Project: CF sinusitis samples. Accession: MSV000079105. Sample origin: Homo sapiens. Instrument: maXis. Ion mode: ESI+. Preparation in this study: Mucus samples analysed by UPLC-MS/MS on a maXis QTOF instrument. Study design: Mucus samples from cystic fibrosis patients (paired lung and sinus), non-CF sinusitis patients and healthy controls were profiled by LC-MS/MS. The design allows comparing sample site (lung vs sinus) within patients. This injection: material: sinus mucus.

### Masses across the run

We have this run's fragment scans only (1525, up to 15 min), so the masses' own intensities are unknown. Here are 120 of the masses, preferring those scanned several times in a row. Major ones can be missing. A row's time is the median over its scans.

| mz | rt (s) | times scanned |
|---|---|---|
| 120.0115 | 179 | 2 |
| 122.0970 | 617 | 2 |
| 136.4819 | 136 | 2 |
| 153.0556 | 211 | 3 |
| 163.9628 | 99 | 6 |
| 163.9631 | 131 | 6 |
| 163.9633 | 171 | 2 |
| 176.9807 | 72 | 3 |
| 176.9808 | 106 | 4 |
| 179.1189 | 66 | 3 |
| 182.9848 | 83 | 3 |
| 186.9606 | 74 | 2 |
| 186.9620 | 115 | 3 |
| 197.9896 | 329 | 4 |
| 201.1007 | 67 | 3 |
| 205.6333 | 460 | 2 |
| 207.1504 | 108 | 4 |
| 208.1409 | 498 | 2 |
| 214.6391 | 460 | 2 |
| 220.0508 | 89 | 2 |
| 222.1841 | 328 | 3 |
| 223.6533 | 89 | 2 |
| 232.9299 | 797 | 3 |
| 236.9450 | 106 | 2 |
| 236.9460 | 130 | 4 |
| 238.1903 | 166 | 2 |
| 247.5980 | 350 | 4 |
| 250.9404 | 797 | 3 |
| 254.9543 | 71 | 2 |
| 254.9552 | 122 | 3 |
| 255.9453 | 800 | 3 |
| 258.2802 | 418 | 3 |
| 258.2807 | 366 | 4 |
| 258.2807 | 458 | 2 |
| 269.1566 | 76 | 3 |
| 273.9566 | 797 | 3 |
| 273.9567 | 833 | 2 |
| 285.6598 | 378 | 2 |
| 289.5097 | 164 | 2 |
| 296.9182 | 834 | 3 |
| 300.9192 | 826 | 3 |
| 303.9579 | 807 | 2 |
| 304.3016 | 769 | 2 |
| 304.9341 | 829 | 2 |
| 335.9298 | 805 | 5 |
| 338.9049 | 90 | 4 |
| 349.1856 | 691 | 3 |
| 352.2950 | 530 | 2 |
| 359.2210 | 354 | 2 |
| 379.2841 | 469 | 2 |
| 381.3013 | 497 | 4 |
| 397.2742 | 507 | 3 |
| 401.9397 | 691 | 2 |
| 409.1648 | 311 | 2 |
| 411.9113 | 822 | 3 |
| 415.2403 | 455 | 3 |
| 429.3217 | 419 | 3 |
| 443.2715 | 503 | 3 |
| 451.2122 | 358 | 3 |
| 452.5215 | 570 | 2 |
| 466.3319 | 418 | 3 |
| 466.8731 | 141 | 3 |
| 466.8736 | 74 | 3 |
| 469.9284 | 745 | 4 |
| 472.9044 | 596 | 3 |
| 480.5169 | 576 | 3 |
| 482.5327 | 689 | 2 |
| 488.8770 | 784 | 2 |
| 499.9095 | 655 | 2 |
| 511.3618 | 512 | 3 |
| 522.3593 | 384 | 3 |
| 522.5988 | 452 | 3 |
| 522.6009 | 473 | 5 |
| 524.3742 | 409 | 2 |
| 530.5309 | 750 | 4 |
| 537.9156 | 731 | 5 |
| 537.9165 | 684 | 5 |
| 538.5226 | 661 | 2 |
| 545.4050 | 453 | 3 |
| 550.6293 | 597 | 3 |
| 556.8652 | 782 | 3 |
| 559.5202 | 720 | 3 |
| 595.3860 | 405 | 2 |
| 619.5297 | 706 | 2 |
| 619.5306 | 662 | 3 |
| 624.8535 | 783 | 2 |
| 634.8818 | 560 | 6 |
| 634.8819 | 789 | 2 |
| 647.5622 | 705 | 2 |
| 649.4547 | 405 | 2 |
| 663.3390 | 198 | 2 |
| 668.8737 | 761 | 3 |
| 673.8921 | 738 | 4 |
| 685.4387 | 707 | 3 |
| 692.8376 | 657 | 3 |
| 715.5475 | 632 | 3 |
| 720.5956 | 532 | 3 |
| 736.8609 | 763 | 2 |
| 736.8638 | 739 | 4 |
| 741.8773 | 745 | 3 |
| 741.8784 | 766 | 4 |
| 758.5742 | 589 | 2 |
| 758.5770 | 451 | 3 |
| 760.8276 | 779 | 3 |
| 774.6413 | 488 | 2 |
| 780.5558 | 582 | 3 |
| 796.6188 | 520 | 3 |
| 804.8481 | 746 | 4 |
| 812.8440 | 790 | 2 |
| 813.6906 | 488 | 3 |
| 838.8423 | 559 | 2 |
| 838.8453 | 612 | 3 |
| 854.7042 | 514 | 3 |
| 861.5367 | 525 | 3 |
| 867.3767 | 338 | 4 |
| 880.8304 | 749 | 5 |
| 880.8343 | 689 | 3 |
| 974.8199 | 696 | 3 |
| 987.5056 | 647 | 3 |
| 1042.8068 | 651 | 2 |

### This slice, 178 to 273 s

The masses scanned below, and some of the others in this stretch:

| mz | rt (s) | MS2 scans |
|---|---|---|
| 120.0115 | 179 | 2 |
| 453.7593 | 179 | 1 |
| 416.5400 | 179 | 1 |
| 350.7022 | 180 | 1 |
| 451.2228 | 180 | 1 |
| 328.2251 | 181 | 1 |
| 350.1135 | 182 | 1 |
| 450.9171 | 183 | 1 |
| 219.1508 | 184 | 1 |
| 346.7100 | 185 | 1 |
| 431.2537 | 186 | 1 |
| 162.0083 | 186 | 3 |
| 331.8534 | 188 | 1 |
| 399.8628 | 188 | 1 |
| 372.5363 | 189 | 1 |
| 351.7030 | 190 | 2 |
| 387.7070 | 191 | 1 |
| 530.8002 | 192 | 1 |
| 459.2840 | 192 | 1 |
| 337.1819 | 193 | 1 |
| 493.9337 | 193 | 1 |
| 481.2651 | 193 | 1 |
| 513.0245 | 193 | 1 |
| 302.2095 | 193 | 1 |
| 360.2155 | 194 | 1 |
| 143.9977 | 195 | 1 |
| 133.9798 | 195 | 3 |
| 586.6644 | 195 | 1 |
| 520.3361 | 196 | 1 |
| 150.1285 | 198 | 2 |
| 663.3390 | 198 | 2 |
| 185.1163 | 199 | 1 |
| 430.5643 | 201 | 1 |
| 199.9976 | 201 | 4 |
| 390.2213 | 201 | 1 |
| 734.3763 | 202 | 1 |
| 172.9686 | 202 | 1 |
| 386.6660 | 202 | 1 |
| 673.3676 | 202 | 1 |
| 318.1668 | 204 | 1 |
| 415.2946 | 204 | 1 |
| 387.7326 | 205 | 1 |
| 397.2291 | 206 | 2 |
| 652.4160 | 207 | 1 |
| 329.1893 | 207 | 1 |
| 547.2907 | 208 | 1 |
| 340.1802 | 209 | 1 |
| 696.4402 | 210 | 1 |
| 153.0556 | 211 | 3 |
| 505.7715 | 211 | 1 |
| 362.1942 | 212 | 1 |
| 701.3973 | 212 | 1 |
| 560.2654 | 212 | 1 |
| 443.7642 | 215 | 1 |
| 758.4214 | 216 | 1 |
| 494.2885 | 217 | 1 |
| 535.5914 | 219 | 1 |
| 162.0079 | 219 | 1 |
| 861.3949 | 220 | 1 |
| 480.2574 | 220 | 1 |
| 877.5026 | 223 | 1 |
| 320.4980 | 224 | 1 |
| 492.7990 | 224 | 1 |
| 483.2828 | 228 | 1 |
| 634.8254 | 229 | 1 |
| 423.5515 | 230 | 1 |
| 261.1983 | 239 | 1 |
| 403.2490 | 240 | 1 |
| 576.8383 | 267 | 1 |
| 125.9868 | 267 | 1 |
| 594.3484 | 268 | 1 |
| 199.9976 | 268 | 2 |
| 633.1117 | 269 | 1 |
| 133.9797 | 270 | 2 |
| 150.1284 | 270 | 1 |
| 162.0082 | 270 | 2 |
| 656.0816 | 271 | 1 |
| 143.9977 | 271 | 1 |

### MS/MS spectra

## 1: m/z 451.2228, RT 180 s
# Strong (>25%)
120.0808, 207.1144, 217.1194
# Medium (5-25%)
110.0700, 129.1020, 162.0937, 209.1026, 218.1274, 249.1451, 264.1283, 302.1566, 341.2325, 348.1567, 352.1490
Tentative composition C21H31N4O7+. Confidence 0.57.
Peak formulas, by exact mass:
348.1567 = C17H22N3O5+ (loss of C4H9NO2)
249.1451 = C10H21N2O5+
217.1194 = C9H17N2O4+
209.1026 = C8H17O6+
207.1144 = C11H15N2O2+
129.1020 = C6H13N2O+
120.0808 = C8H10N+

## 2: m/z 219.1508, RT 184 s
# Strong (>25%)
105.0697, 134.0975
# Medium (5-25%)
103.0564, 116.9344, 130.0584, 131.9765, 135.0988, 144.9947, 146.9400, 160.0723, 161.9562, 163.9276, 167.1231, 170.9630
Likely formula C13H18N2O ([M+H]+, ion C13H19N2O+). Confidence 0.78.
Peak formulas, by exact mass:
134.0975 = C9H12N+ (loss of C4H7NO)
105.0697 = C8H9+ (loss of C5H10N2O)

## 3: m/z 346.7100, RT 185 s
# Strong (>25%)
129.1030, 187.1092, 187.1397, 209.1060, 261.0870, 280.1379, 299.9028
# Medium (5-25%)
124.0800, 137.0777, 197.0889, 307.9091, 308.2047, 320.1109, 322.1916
Not annotated.

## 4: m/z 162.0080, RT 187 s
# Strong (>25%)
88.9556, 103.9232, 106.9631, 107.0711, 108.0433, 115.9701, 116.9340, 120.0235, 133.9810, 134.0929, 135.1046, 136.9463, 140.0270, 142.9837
Likely inorganic or metal-containing ion. Confidence 0.65.

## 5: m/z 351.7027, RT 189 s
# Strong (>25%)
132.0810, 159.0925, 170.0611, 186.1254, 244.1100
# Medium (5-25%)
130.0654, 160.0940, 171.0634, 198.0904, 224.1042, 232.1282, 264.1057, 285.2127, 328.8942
Unassigned.

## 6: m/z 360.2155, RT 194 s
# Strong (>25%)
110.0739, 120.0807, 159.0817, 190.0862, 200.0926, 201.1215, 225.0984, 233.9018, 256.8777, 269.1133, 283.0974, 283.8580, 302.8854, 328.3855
Tentative composition C16H30N3O6+. This spectrum alone may not be enough to confirm it. Some main peaks are unassigned, so the spectrum may be mixed.

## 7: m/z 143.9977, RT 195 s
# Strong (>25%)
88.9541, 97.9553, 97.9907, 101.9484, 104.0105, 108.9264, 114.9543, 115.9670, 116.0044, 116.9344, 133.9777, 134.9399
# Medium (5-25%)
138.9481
Likely inorganic or metal-containing ion. Confidence 0.65.

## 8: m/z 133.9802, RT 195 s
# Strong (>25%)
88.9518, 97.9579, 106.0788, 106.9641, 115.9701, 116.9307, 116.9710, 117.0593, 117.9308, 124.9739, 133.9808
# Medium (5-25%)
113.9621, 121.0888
Likely inorganic or metal-containing ion. Confidence 0.80.

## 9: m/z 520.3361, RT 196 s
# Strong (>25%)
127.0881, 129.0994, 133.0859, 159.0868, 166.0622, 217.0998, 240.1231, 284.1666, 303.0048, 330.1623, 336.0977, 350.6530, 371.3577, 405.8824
Tentative composition C22H50NO12+. This scan alone may not settle the call.

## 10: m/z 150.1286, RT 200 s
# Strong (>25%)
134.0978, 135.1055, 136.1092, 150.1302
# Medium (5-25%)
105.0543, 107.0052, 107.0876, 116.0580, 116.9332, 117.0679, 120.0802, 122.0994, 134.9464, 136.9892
Ion formula C10H16N+; adduct and structure open. This scan alone may not settle the call. Confidence 0.98.
Peak formulas, by exact mass:
150.1302 = C10H16N+ (precursor)
135.1055 = C9H13N+•
134.0978 = C9H12N+ (loss of CH4)

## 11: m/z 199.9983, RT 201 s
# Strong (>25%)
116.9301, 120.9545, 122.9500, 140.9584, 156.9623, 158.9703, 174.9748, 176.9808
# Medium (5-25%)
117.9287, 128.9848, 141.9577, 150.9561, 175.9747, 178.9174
Likely inorganic or metal-containing ion. Confidence 0.80.

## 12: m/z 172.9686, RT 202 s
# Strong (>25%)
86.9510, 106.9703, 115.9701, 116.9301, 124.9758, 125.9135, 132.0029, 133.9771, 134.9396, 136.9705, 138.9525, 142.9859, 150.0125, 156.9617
Likely inorganic or metal-containing ion. Confidence 0.65.

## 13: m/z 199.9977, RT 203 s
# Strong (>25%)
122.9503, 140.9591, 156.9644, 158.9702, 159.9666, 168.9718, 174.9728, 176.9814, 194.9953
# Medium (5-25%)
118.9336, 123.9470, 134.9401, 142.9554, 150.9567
Likely inorganic or metal-containing ion. Confidence 0.80.

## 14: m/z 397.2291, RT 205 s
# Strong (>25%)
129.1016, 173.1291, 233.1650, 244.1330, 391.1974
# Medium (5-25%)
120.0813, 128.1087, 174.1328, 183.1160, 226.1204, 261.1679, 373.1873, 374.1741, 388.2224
No annotation.

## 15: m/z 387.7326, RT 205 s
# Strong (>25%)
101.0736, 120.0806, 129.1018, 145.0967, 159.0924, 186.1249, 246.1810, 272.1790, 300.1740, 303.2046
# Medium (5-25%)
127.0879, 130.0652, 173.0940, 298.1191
Not annotated.

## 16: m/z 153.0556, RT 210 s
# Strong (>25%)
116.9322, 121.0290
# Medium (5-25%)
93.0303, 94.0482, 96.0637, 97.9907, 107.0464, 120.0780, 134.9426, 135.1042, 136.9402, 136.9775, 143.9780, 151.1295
Likely formula C8H8O3 ([M+H]+, ion C8H9O3+). Some main peaks are unassigned, so the spectrum may be mixed.

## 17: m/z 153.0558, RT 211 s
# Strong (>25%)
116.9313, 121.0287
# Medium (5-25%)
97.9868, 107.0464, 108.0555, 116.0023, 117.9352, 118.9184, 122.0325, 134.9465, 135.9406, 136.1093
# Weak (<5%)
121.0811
Likely formula C8H8O3 ([M+H]+, ion C8H9O3+). Some main peaks are unassigned, so the spectrum may be mixed.

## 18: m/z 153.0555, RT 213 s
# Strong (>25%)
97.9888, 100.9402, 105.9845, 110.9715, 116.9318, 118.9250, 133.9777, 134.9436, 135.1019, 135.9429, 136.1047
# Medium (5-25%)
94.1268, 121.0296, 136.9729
Ion formula C8H9O3+; adduct and structure open. This scan alone may not settle the call. Some main peaks are unassigned, so the spectrum may be mixed.

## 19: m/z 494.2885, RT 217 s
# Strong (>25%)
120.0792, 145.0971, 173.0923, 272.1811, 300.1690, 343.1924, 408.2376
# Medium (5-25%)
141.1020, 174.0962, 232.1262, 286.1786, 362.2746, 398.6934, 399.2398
Not annotated.

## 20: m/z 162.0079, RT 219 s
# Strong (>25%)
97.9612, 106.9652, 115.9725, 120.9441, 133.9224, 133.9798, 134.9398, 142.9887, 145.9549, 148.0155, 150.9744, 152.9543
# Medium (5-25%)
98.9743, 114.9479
Likely inorganic or metal-containing ion. Confidence 0.65.

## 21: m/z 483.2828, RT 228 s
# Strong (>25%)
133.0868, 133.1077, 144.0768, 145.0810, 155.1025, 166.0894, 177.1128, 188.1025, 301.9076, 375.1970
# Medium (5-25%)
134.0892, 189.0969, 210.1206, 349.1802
Not annotated.

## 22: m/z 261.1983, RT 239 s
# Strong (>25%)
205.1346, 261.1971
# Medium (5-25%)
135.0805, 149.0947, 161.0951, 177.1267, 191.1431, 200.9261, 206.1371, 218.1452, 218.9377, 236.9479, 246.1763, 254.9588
[M+H]+ of C16H24N2O; best candidate, uncertain: Oxymetazoline, Cc1cc(C(C)(C)C)c(O)c(C)c1CC1=NCCN1. Confidence 0.62. Likely class: Benzene and substituted derivatives.
Structure candidates for C16H24N2O [M+H]+, most likely first:
Oxymetazoline, Cc1cc(C(C)(C)C)c(O)c(C)c1CC1=NCCN1 (0.62)
other (0.38)
Peak formulas, by exact mass:
261.1971 = C16H25N2O+ (precursor)
205.1346 = C12H17N2O+ (loss of C4H8)
191.1431 = C13H19O+ (loss of C3H6N2)
135.0805 = C9H11O+ (loss of C7H14N2)

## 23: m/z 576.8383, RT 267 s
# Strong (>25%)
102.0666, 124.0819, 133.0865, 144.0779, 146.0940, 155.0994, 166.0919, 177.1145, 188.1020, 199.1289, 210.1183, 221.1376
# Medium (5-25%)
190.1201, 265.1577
No annotation.

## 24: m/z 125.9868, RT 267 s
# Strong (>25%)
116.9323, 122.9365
Likely inorganic or metal-containing ion. This scan alone may not settle the call. Confidence 0.75.

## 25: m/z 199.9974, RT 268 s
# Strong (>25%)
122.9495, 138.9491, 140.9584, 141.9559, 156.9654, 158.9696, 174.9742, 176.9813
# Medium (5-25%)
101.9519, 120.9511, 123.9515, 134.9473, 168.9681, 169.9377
Likely inorganic or metal-containing ion. Confidence 0.80.

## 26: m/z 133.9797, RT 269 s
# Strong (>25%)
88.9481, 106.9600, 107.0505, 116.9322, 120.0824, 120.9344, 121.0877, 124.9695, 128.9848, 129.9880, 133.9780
Likely inorganic or metal-containing ion. Confidence 0.65.

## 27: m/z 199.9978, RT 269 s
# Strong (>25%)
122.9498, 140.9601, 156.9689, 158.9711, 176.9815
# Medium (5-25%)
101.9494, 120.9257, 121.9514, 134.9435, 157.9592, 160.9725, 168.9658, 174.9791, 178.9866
Likely inorganic or metal-containing ion. Confidence 0.80.

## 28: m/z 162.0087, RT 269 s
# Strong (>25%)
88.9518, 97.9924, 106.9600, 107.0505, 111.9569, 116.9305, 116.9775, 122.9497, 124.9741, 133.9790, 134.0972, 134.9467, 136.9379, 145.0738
Likely inorganic or metal-containing ion. Confidence 0.65.

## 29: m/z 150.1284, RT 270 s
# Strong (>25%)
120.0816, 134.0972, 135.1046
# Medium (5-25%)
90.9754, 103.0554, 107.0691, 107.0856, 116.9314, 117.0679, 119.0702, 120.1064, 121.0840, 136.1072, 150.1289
Formula candidates: C10H16N+ 0.62. The first would be C10H15N as [M+H]+. Under C10H16N+: fragment formulas: 134.0972 C9H12N+, 120.0816 C8H10N+, 107.0856 C8H11+.

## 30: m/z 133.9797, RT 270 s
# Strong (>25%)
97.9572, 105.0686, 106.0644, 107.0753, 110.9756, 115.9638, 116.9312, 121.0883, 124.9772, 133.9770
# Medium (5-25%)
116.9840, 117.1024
Likely inorganic or metal-containing ion. This scan alone may not settle the call. Confidence 0.78.

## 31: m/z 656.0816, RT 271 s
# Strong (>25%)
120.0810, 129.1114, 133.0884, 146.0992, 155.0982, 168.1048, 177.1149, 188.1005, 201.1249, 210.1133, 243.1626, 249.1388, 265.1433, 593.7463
Unassigned.

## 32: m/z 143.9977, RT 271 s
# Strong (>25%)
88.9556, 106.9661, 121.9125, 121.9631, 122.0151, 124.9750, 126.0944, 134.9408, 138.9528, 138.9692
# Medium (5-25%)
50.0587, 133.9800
Likely inorganic or metal-containing ion. This scan alone may not settle the call. Confidence 0.68.

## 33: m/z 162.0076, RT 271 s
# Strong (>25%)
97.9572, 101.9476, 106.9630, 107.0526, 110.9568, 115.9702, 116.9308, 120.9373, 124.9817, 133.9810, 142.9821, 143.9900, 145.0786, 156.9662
Likely inorganic or metal-containing ion. Confidence 0.65.

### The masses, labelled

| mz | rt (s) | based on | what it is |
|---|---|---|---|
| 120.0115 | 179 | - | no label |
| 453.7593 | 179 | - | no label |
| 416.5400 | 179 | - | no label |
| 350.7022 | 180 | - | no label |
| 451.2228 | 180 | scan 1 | tentatively C21H31N4O7+ |
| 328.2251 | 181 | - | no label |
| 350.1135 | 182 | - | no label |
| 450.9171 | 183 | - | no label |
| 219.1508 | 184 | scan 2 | probably C13H18N2O [M+H]+ |
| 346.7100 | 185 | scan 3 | no label |
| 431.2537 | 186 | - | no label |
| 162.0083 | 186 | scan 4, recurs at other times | probably an inorganic or metal-containing ion (perhaps background, or a peak's tail) |
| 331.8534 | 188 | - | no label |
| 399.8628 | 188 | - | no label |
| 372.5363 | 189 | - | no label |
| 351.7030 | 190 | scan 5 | no label |
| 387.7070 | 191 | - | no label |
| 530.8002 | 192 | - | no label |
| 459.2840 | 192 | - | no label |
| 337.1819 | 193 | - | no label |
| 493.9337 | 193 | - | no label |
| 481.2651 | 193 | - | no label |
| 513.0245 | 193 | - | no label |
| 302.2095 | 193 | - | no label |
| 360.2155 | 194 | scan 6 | tentatively C16H30N3O6+ (the spectrum may be mixed) |
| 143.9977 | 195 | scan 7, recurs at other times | probably an inorganic or metal-containing ion (perhaps background, or a peak's tail) |
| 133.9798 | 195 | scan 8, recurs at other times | probably an inorganic or metal-containing ion (perhaps background, or a peak's tail) |
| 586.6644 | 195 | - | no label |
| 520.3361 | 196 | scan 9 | tentatively C22H50NO12+ |
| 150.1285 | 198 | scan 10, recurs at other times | probably C10H16N+ (perhaps background, or a peak's tail) |
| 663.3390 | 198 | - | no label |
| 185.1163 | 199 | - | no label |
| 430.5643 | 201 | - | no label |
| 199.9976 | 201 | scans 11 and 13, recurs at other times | probably an inorganic or metal-containing ion (perhaps background, or a peak's tail) |
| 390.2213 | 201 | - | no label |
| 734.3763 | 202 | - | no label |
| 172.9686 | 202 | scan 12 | probably an inorganic or metal-containing ion |
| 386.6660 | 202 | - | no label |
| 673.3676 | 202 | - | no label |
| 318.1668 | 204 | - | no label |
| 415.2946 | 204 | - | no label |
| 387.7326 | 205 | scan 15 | no label |
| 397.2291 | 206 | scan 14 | no label |
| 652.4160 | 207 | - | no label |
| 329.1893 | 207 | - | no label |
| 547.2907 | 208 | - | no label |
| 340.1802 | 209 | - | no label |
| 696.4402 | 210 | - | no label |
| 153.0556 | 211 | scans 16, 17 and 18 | probably C8H8O3 [M+H]+ (the spectrum may be mixed) |
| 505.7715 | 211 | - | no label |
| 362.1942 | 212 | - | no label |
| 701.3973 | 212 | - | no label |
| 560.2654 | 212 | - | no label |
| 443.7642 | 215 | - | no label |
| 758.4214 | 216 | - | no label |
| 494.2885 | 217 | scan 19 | no label |
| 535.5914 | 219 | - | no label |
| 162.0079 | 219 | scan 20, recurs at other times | probably an inorganic or metal-containing ion (perhaps background, or a peak's tail) |
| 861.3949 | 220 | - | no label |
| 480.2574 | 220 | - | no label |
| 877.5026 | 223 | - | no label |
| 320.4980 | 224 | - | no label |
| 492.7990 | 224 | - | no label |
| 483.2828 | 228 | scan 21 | no label |
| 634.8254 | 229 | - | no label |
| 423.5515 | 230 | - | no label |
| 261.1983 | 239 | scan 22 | tentatively Oxymetazoline, C16H24N2O [M+H]+ |
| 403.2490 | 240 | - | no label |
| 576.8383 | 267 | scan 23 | no label |
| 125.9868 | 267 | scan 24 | probably an inorganic or metal-containing ion |
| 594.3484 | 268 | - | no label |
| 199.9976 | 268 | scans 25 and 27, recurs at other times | probably an inorganic or metal-containing ion (perhaps background, or a peak's tail) |
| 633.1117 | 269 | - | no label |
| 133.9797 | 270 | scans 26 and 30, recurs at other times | probably an inorganic or metal-containing ion (perhaps background, or a peak's tail) |
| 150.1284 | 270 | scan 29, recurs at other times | no label (perhaps background, or a peak's tail) |
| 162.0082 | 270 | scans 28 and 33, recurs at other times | probably an inorganic or metal-containing ion (perhaps background, or a peak's tail) |
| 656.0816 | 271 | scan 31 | no label |
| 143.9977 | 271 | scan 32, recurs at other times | probably an inorganic or metal-containing ion (perhaps background, or a peak's tail) |